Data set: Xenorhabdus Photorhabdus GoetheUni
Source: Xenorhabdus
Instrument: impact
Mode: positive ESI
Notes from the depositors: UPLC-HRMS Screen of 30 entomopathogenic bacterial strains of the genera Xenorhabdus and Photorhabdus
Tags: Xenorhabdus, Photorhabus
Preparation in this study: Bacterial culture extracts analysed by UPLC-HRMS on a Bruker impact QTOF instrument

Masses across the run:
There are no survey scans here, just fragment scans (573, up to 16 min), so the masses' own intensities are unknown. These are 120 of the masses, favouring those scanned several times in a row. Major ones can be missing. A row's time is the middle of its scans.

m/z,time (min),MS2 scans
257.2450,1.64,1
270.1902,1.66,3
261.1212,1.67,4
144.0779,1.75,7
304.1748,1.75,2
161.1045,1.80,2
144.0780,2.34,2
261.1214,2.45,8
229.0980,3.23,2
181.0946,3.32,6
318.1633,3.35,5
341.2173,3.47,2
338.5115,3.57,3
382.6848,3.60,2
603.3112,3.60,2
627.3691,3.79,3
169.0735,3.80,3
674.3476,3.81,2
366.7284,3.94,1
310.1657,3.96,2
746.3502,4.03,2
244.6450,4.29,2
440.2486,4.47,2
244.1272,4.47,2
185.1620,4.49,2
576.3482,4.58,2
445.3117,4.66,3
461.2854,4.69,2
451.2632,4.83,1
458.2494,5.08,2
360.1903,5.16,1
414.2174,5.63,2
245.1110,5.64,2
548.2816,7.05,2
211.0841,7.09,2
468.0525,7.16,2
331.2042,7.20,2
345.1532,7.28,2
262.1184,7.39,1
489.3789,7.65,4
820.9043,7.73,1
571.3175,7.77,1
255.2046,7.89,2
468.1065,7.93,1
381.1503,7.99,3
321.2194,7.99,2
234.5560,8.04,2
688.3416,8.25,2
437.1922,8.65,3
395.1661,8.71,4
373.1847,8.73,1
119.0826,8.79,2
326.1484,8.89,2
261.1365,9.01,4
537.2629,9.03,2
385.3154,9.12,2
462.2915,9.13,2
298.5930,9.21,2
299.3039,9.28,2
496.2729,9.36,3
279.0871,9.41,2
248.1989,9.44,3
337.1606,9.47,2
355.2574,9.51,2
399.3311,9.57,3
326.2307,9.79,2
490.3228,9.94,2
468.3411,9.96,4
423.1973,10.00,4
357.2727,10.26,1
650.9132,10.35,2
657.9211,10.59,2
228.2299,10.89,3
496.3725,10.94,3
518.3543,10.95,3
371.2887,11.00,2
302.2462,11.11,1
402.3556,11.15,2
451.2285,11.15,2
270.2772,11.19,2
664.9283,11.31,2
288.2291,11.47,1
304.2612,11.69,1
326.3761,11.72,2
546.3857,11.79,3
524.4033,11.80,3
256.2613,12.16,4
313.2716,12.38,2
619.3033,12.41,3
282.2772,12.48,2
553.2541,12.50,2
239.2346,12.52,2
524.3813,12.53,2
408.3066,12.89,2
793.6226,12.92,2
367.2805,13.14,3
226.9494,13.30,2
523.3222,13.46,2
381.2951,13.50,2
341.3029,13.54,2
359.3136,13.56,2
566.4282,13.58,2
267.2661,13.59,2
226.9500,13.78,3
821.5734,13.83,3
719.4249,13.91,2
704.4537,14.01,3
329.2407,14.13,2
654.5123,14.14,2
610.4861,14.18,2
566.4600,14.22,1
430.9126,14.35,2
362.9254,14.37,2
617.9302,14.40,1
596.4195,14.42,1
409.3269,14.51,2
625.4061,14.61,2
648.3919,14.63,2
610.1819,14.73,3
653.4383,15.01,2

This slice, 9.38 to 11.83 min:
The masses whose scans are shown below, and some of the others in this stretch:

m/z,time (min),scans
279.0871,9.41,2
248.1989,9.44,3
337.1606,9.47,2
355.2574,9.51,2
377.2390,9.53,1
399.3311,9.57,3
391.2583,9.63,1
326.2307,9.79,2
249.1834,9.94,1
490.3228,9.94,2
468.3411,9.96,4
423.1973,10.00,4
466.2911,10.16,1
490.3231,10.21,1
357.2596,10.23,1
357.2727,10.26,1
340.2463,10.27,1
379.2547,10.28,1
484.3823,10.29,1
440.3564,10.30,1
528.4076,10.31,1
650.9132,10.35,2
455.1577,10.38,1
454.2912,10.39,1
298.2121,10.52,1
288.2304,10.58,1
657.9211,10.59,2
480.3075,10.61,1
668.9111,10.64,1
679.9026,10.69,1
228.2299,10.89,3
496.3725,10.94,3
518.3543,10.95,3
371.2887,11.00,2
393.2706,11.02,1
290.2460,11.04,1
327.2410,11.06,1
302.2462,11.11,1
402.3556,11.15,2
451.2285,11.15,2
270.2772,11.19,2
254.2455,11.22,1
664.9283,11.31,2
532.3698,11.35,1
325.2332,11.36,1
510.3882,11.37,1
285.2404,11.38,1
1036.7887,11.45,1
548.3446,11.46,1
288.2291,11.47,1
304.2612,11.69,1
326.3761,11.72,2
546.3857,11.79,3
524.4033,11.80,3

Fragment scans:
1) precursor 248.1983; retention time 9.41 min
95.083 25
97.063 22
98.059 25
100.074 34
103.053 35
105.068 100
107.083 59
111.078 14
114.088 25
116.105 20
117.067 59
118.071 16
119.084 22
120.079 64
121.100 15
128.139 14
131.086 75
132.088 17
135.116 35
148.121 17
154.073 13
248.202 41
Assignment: Tentative composition C16H26NO+. A better scan would help confirm this.

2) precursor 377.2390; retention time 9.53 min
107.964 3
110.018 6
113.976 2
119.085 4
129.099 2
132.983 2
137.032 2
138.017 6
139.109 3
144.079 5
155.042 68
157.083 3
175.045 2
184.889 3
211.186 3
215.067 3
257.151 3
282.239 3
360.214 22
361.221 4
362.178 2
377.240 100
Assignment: Likely formula C19H34N2O4 ([M+Na]+, ion C19H34N2NaO4+). (p = 0.78). Likely class: Carboxylic acids and derivatives.
Peaks: m/z 119.085 C9H11+; m/z 138.017 C6H4NO3+; m/z 139.109 C7H16NaO+; m/z 155.042 C4H8N2NaO3+; m/z 157.083 C6H14NaO3+; m/z 377.240 C19H34N2NaO4+ precursor

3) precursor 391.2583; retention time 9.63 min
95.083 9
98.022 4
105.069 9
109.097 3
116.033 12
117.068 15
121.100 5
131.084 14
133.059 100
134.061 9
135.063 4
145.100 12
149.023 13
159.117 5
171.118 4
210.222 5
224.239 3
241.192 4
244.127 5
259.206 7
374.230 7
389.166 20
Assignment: Tentative formulas, best first: C22H35N2O4+, score 0.55. Top candidate: [M+H]+ of C22H34N2O4. If C22H35N2O4+: fragment formulas: 374.230 C22H32NO4+, 149.023 C8H5O3+, 145.100 C11H13+, 133.059 C4H9N2O3+, 131.084 C10H11+, 121.100 C9H13+, 117.068 C9H9+, 116.033 C4H6NO3+, 105.069 C8H9+, 98.022 C4H4NO2+. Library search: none.

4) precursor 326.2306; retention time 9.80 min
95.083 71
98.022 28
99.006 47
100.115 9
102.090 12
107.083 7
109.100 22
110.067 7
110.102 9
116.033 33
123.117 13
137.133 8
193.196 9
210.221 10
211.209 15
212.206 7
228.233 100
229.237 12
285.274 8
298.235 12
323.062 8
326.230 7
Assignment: Ion formula C18H32NO4+; adduct and structure open. A better scan would help confirm this.

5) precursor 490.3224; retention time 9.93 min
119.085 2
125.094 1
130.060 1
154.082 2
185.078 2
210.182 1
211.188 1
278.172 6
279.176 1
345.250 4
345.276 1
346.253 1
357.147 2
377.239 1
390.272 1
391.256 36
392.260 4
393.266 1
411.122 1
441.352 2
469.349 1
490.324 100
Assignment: Likely formula C25H45N3O5 ([M+Na]+, ion C25H45N3NaO5+). (p = 0.77).
Peaks: m/z 119.085 C9H11+; m/z 185.078 C7H14NaO4+; m/z 278.172 C16H24NO3+; m/z 391.256 C22H35N2O4+; m/z 490.324 C25H45N3NaO5+ precursor

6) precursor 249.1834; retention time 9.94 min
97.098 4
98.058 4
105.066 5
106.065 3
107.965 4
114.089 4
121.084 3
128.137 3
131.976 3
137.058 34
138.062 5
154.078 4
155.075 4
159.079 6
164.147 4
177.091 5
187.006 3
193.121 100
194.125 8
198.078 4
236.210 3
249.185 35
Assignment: Likely formula C16H24O2 ([M+H]+, ion C16H25O2+). A better scan would help confirm this. (p = 0.77).
Peaks: m/z 137.058 C8H9O2+ loss of C8H16; m/z 193.121 C12H17O2+ loss of C4H8; m/z 249.185 C16H25O2+ precursor

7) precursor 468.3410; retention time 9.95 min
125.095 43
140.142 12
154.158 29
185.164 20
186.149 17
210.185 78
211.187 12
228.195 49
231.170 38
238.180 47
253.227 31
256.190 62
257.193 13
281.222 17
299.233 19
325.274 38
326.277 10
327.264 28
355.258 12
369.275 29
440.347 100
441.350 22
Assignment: Elutes with scan 5, and together they fit one molecule, C25H45N3O5, as [M+Na]+ there and [M+H]+ here. Level 2: Xefoampeptide D | C25H45N3O5 | [M+H]+ | CCCCC1CC(=O)NC(CC(C)C)C(=O)NC(CC(C)C)C(=O)NC(C(C)(C)C)C(=O)O1 A positional isomer or stereoisomer could give the same spectrum. Belongs to Organic acids and derivatives > Peptidomimetics.
Peaks: m/z 125.095 C8H13O+; m/z 140.142 C9H18N+; m/z 154.158 C10H20N+; m/z 185.164 C10H21N2O+; m/z 210.185 C13H24NO+; m/z 228.195 C13H26NO2+; m/z 231.170 C11H23N2O3+; m/z 238.180 C14H24NO2+; m/z 253.227 C15H29N2O+; m/z 256.190 C17H24N2+•; m/z 325.274 C23H35N+•; m/z 355.258 C19H35N2O4+ loss of C6H11NO; m/z 369.275 C23H35N3O+•; m/z 440.347 C24H46N3O4+ loss of CO

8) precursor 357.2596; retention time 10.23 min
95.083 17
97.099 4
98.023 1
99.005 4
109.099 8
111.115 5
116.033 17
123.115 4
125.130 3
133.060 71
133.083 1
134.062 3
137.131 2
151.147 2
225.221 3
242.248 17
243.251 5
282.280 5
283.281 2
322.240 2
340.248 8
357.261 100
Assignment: By mass alone: 123.115 C9H15+, 116.033 C4H6NO3+. Formula: undetermined. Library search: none.

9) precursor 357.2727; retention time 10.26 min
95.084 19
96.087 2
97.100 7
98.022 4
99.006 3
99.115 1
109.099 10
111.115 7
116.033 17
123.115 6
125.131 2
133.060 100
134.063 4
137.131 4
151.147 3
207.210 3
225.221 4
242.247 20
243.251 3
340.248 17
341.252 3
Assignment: Tentative composition C19H37N2O4+. This ion alone may not settle the call. (p = 0.79).
Peaks: m/z 97.100 C7H13+; m/z 109.099 C8H13+; m/z 111.115 C8H15+; m/z 116.033 C4H6NO3+; m/z 123.115 C9H15+; m/z 133.060 C4H9N2O3+; m/z 225.221 C15H29O+ loss of C4H8N2O3

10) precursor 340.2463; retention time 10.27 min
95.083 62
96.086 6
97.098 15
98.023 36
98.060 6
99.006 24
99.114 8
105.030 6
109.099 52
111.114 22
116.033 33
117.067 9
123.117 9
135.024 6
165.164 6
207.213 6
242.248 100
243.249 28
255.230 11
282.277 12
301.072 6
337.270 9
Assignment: By mass alone: 123.117 C9H15+, 116.033 C4H6NO3+, 98.060 C5H8NO+, 98.023 C4H4NO2+. Formula: undetermined. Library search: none.

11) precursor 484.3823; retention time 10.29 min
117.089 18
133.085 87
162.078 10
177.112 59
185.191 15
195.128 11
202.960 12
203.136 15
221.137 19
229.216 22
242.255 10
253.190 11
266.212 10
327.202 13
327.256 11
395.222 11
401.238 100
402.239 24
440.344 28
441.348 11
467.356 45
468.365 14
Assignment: Likely formula C24H50O8 ([M+NH4]+, ion C24H54NO8+).

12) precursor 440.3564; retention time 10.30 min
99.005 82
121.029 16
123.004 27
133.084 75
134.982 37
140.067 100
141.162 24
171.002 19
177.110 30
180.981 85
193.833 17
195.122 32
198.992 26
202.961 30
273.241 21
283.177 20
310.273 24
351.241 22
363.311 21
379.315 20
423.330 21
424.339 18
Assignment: Tentative composition C22H50NO7+. Some main peaks are unassigned, so the spectrum may be mixed.

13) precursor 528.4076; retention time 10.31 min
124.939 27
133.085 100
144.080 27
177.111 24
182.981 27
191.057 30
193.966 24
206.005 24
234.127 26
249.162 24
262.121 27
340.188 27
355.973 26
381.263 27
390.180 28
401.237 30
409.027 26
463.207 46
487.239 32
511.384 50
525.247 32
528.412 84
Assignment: By mass alone: 144.080 C10H10N+, 133.085 C6H13O3+. Formula: undetermined. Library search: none.

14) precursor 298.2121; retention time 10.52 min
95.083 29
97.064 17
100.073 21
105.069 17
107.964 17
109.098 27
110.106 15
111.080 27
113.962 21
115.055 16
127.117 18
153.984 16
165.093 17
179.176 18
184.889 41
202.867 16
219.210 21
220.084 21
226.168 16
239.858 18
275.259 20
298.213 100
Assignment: Tentative composition C18H29NNaO+. This ion alone may not settle the call.

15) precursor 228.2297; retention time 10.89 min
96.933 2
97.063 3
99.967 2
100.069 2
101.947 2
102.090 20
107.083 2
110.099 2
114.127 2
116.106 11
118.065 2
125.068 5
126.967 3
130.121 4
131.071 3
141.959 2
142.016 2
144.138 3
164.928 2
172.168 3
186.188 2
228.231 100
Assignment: Tentatively NN-Dimethyllauramide, CCCCCCCCCCCC(=O)N(C)C or a related isomer (C14H29NO, [M+H]+). A better scan would help confirm this. (p = 0.61).
Peaks: m/z 102.090 C5H12NO+ loss of C9H18; m/z 114.127 C7H16N+ loss of C7H14O; m/z 116.106 C6H14NO+ loss of C8H16; m/z 130.121 C7H16NO+ loss of C7H14; m/z 144.138 C8H18NO+ loss of C6H12; m/z 172.168 C10H22NO+ loss of C4H8; m/z 228.231 C14H30NO+ precursor

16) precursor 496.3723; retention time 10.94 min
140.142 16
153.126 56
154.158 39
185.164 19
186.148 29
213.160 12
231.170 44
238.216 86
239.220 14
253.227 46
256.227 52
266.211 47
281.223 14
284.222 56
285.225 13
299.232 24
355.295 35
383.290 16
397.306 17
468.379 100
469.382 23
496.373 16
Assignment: Ion formula C27H50N3O5+; adduct and structure open. A better scan would help confirm this.

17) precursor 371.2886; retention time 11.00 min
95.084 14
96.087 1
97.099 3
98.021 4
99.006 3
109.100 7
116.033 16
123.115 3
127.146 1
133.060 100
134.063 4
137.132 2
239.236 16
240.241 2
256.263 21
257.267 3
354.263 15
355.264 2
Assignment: [M+H]+ of C20H38N2O4; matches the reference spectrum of CCCCCCCCCCCCCCCC(=O)NC(CC(N)=O)C(=O)O. Chain, branch and double-bond positions are not determined.
Peaks: m/z 99.006 C4H3O3+; m/z 109.100 C8H13+; m/z 116.033 C4H6NO3+; m/z 133.060 C4H9N2O3+; m/z 137.132 C10H17+; m/z 239.236 C16H31O+ loss of C4H8N2O3; m/z 256.263 C16H34NO+ loss of C4H5NO3

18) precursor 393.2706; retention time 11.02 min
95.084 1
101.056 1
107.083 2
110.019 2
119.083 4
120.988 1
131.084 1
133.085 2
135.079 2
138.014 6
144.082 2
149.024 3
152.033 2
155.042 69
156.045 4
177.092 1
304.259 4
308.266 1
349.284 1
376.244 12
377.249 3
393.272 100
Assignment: Comes out with scan 17, and the two masses fit one molecule, C20H38N2O4, as [M+H]+ there and [M+Na]+ here. From this scan alone: [M+Na]+ of C20H38N2O4; probably 4-amino-2-(hexadecanoylamino)-4-oxobutanoic acid, CCCCCCCCCCCCCCCC(=O)NC(CC(N)=O)C(=O)O or a near isomer. (p = 0.83). Likely class: Carboxylic acids and derivatives.
Peaks: m/z 155.042 C4H8N2NaO3+; m/z 304.259 C18H35NNaO+ loss of C2H3NO3; m/z 376.244 C20H35NNaO4+ loss of NH3; m/z 393.272 C20H38N2NaO4+ precursor

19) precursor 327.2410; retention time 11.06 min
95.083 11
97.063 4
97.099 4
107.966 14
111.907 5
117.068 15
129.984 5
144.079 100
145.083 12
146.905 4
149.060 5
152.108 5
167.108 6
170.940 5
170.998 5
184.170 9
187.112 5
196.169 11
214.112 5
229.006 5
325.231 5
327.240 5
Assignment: Likely formula C21H30N2O ([M+H]+, ion C21H31N2O+). (p = 0.76). Likely class: Indoles and derivatives.
Peaks: m/z 117.068 C9H9+; m/z 144.079 C10H10N+ loss of C11H21NO; m/z 196.169 C12H22NO+ loss of C9H9N; m/z 327.240 C21H31N2O+ precursor

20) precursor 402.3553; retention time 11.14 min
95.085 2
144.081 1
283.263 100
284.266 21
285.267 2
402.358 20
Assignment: Ion formula C23H48NO4+; adduct and structure open. A better scan would help confirm this.

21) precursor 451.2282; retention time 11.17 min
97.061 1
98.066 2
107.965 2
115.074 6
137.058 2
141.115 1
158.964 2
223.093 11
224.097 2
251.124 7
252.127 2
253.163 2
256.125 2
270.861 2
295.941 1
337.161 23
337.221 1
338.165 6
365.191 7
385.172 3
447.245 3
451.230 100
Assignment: Likely formula C22H36O8 ([M+Na]+, ion C22H36NaO8+). (p = 0.89).
Peaks: m/z 97.061 C4H10NaO+; m/z 115.074 C6H11O2+; m/z 223.093 C10H16NaO4+; m/z 251.124 C12H20NaO4+; m/z 253.163 C11H25O6+ loss of C11H11NaO2; m/z 337.221 C16H33O7+ loss of C6H3NaO; m/z 365.191 C18H30NaO6+ loss of C4H6O2; m/z 451.230 C22H36NaO8+ precursor

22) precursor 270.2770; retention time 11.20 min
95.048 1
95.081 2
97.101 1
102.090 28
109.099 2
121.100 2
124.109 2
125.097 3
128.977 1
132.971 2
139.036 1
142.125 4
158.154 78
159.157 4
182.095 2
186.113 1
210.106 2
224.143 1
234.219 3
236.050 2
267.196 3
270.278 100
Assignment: Likely formula C17H35NO ([M+H]+, ion C17H36NO+). A better scan would help confirm this. (p = 0.91).
Ranked candidates for C17H35NO [M+H]+: N-octylnonanamide, CCCCCCCCNC(=O)CCCCCCCC (21%); N-(2-ethylhexyl)-3,5,5-trimethylhexanamide, CCCCC(CC)CNC(=O)CC(C)CC(C)(C)C (4%); 7-methyl-N-octyloctanamide, CCCCCCCCNC(=O)CCCCCC(C)C (3%); not listed (72%)
Peaks: m/z 102.090 C5H12NO+ loss of C12H24; m/z 158.154 C9H20NO+ loss of C8H16; m/z 270.278 C17H36NO+ precursor

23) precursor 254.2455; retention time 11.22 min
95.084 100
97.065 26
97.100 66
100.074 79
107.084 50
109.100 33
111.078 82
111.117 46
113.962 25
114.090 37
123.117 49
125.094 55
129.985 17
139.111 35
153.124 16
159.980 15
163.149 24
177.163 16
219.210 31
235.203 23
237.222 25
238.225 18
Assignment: Ion formula C16H32NO+; adduct and structure open. A better scan would help confirm this. Some main peaks are unassigned, so the spectrum may be mixed.

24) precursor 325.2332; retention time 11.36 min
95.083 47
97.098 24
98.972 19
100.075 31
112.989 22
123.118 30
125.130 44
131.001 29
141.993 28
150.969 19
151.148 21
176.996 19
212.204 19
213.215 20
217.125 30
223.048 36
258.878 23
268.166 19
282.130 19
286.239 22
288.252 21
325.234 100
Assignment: Tentative composition C17H34NaO4+. This ion alone may not settle the call. Some main peaks are unassigned, so the spectrum may be mixed.

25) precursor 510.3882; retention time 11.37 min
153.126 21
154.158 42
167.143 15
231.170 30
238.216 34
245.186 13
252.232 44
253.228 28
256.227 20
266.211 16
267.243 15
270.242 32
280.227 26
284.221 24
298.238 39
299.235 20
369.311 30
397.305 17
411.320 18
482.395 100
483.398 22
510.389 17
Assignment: Ion formula C28H52N3O5+; adduct and structure open. This ion alone may not settle the call.

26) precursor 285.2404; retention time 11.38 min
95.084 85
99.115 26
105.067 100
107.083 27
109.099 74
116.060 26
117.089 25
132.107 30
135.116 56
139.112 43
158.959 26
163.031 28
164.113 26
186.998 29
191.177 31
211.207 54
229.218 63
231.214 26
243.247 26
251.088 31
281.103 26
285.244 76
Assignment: Tentative composition C17H33O3+.

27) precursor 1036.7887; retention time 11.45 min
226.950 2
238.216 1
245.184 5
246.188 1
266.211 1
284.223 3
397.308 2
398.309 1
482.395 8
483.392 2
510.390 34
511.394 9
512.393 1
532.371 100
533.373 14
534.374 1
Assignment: Tentative composition C56H106N7O10+. This ion alone may not settle the call. Some main peaks are unassigned, so the spectrum may be mixed.

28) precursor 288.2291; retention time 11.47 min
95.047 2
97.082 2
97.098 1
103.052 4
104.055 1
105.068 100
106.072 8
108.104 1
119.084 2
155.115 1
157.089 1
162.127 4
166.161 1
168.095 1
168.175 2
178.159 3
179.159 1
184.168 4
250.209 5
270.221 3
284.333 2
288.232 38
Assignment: Tentative composition C19H30NO+. (p = 0.73).
Peaks: m/z 105.068 C8H9+ loss of C11H21NO; m/z 162.127 C11H16N+ loss of C8H14O; m/z 184.168 C11H22NO+ loss of C8H8; m/z 288.232 C19H30NO+ precursor

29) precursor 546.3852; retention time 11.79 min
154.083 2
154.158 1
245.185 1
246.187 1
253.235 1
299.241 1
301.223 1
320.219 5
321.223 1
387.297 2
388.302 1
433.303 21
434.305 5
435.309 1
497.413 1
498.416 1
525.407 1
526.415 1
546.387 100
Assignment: Likely formula C29H53N3O5 ([M+Na]+, ion C29H53N3NaO5+). (p = 0.70). Likely class: Carboxylic acids and derivatives.
Peaks: m/z 154.083 C6H13NNaO2+; m/z 320.219 C19H30NO3+; m/z 546.387 C29H53N3NaO5+ precursor

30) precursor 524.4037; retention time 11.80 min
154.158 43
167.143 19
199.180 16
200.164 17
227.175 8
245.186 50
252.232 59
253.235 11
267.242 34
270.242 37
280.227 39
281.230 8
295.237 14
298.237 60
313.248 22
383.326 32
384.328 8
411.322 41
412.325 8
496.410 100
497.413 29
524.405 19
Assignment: Elutes with scan 29, and together they fit one molecule, C29H53N3O5, as [M+Na]+ there and [M+H]+ here. Xefoampeptide E, C29H53N3O5, [M+H]+, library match (level 2). SMILES CCCCCCCCC1CC(=O)NC(CC(C)C)C(=O)NC(CC(C)C)C(=O)NC(CC(C)C)C(=O)O1 No standard was run, so an isomer is possible.
Peaks: m/z 154.158 C10H20N+; m/z 200.164 C11H22NO2+; m/z 227.175 C12H23N2O2+; m/z 252.232 C16H30NO+; m/z 267.242 C16H31N2O+; m/z 295.237 C17H31N2O2+; m/z 298.237 C17H32NO3+; m/z 313.248 C17H33N2O3+; m/z 383.326 C22H43N2O3+ loss of C7H11NO2; m/z 411.322 C28H43O2+; m/z 524.405 C29H54N3O5+ precursor

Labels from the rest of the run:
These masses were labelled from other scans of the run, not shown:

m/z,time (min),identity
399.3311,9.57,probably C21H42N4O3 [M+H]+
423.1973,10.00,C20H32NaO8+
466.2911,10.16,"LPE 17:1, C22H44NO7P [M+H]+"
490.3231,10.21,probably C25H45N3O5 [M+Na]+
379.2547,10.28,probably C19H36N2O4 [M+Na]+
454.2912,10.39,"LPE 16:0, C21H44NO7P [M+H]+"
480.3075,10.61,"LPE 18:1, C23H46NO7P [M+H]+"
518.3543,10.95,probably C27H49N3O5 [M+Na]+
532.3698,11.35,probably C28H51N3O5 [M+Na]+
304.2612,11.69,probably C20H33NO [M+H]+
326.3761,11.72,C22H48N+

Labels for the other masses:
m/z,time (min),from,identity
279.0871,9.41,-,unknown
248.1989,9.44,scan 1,tentatively C16H26NO+
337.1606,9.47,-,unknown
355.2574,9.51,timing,probably [M+H]+ of the molecule that gives 377.2390 (C19H34N2O4)
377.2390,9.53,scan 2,probably C19H34N2O4 [M+Na]+
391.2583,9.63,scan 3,unknown
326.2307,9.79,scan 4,probably C18H32NO4+
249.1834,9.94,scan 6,probably C16H24O2 [M+H]+
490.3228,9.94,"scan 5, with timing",probably [M+Na]+ of the molecule that gives 468.3411 (putatively Xefoampeptide D or an isomer)
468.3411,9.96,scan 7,"putatively Xefoampeptide D or an isomer, C25H45N3O5 [M+H]+"
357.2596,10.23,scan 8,unknown
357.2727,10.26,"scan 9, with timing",probably [M+H]+ of the molecule that gives 379.2547 (C19H36N2O4)
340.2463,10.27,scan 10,unknown
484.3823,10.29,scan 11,probably C24H50O8 [M+NH4]+
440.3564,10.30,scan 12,tentatively C22H50NO7+ (the spectrum may be mixed)
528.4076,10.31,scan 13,unknown
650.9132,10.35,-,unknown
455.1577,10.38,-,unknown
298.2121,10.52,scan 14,tentatively C18H29NNaO+
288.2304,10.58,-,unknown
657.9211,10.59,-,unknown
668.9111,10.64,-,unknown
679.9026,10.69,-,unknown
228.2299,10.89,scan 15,"tentatively NN-Dimethyllauramide or an isomer, C14H29NO [M+H]+, usually a lab contaminant"
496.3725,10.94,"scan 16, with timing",probably [M+H]+ of the molecule that gives 518.3543 (C27H49N3O5)
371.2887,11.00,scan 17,"putatively CCCCCCCCCCCCCCCC(=O)NC(CC(N)=O)C(=O)O or an isomer, C20H38N2O4 [M+H]+"
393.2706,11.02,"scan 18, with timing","likely 4-amino-2-(hexadecanoylamino)-4-oxobutanoic acid or an isomer, C20H38N2O4 [M+Na]+, though it may just be [M+Na]+ of the molecule that gives 371.2887 (putatively CCCCCCCCCCCCCCCC(=O)NC(CC(N)=O)C(=O)O or an isomer)"
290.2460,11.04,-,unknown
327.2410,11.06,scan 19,probably C21H30N2O [M+H]+
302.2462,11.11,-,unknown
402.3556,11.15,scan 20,probably C23H48NO4+
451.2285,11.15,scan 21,probably C22H36O8 [M+Na]+
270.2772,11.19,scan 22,probably C17H35NO [M+H]+
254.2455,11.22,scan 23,probably C16H32NO+ (the spectrum may be mixed)
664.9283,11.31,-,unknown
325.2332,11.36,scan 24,tentatively C17H34NaO4+ (the spectrum may be mixed)
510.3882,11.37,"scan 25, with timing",probably [M+H]+ of the molecule that gives 532.3698 (C28H51N3O5)
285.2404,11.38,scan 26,tentatively C17H33O3+
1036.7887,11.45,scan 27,tentatively C56H106N7O10+ (the spectrum may be mixed)
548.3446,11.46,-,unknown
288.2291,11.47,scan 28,tentatively C19H30NO+
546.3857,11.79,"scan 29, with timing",probably [M+Na]+ of the molecule that gives 524.4033 (putatively Xefoampeptide E or an isomer)
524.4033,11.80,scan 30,"putatively Xefoampeptide E or an isomer, C29H53N3O5 [M+H]+"

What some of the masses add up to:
- At 9.53 min, 2 masses probably come from one molecule, C19H34N2O4: 377.2390 [M+Na]+ and 355.2574 [M+H]+.
- At 9.96 min, 2 masses probably come from one molecule, putatively Xefoampeptide D or an isomer (C25H45N3O5): 468.3411 [M+H]+ and 490.3228 [M+Na]+.
- At 10.28 min, 2 masses probably come from one molecule, C19H36N2O4: 379.2547 [M+Na]+ and 357.2727 [M+H]+.
- At 10.95 min, 2 masses probably come from one molecule, C27H49N3O5: 518.3543 [M+Na]+ and 496.3725 [M+H]+.
- At 11.35 min, 2 masses probably come from one molecule, C28H51N3O5: 532.3698 [M+Na]+ and 510.3882 [M+H]+.
- At 11.80 min, 2 masses probably come from one molecule, putatively Xefoampeptide E or an isomer (C29H53N3O5): 524.4033 [M+H]+ and 546.3857 [M+Na]+.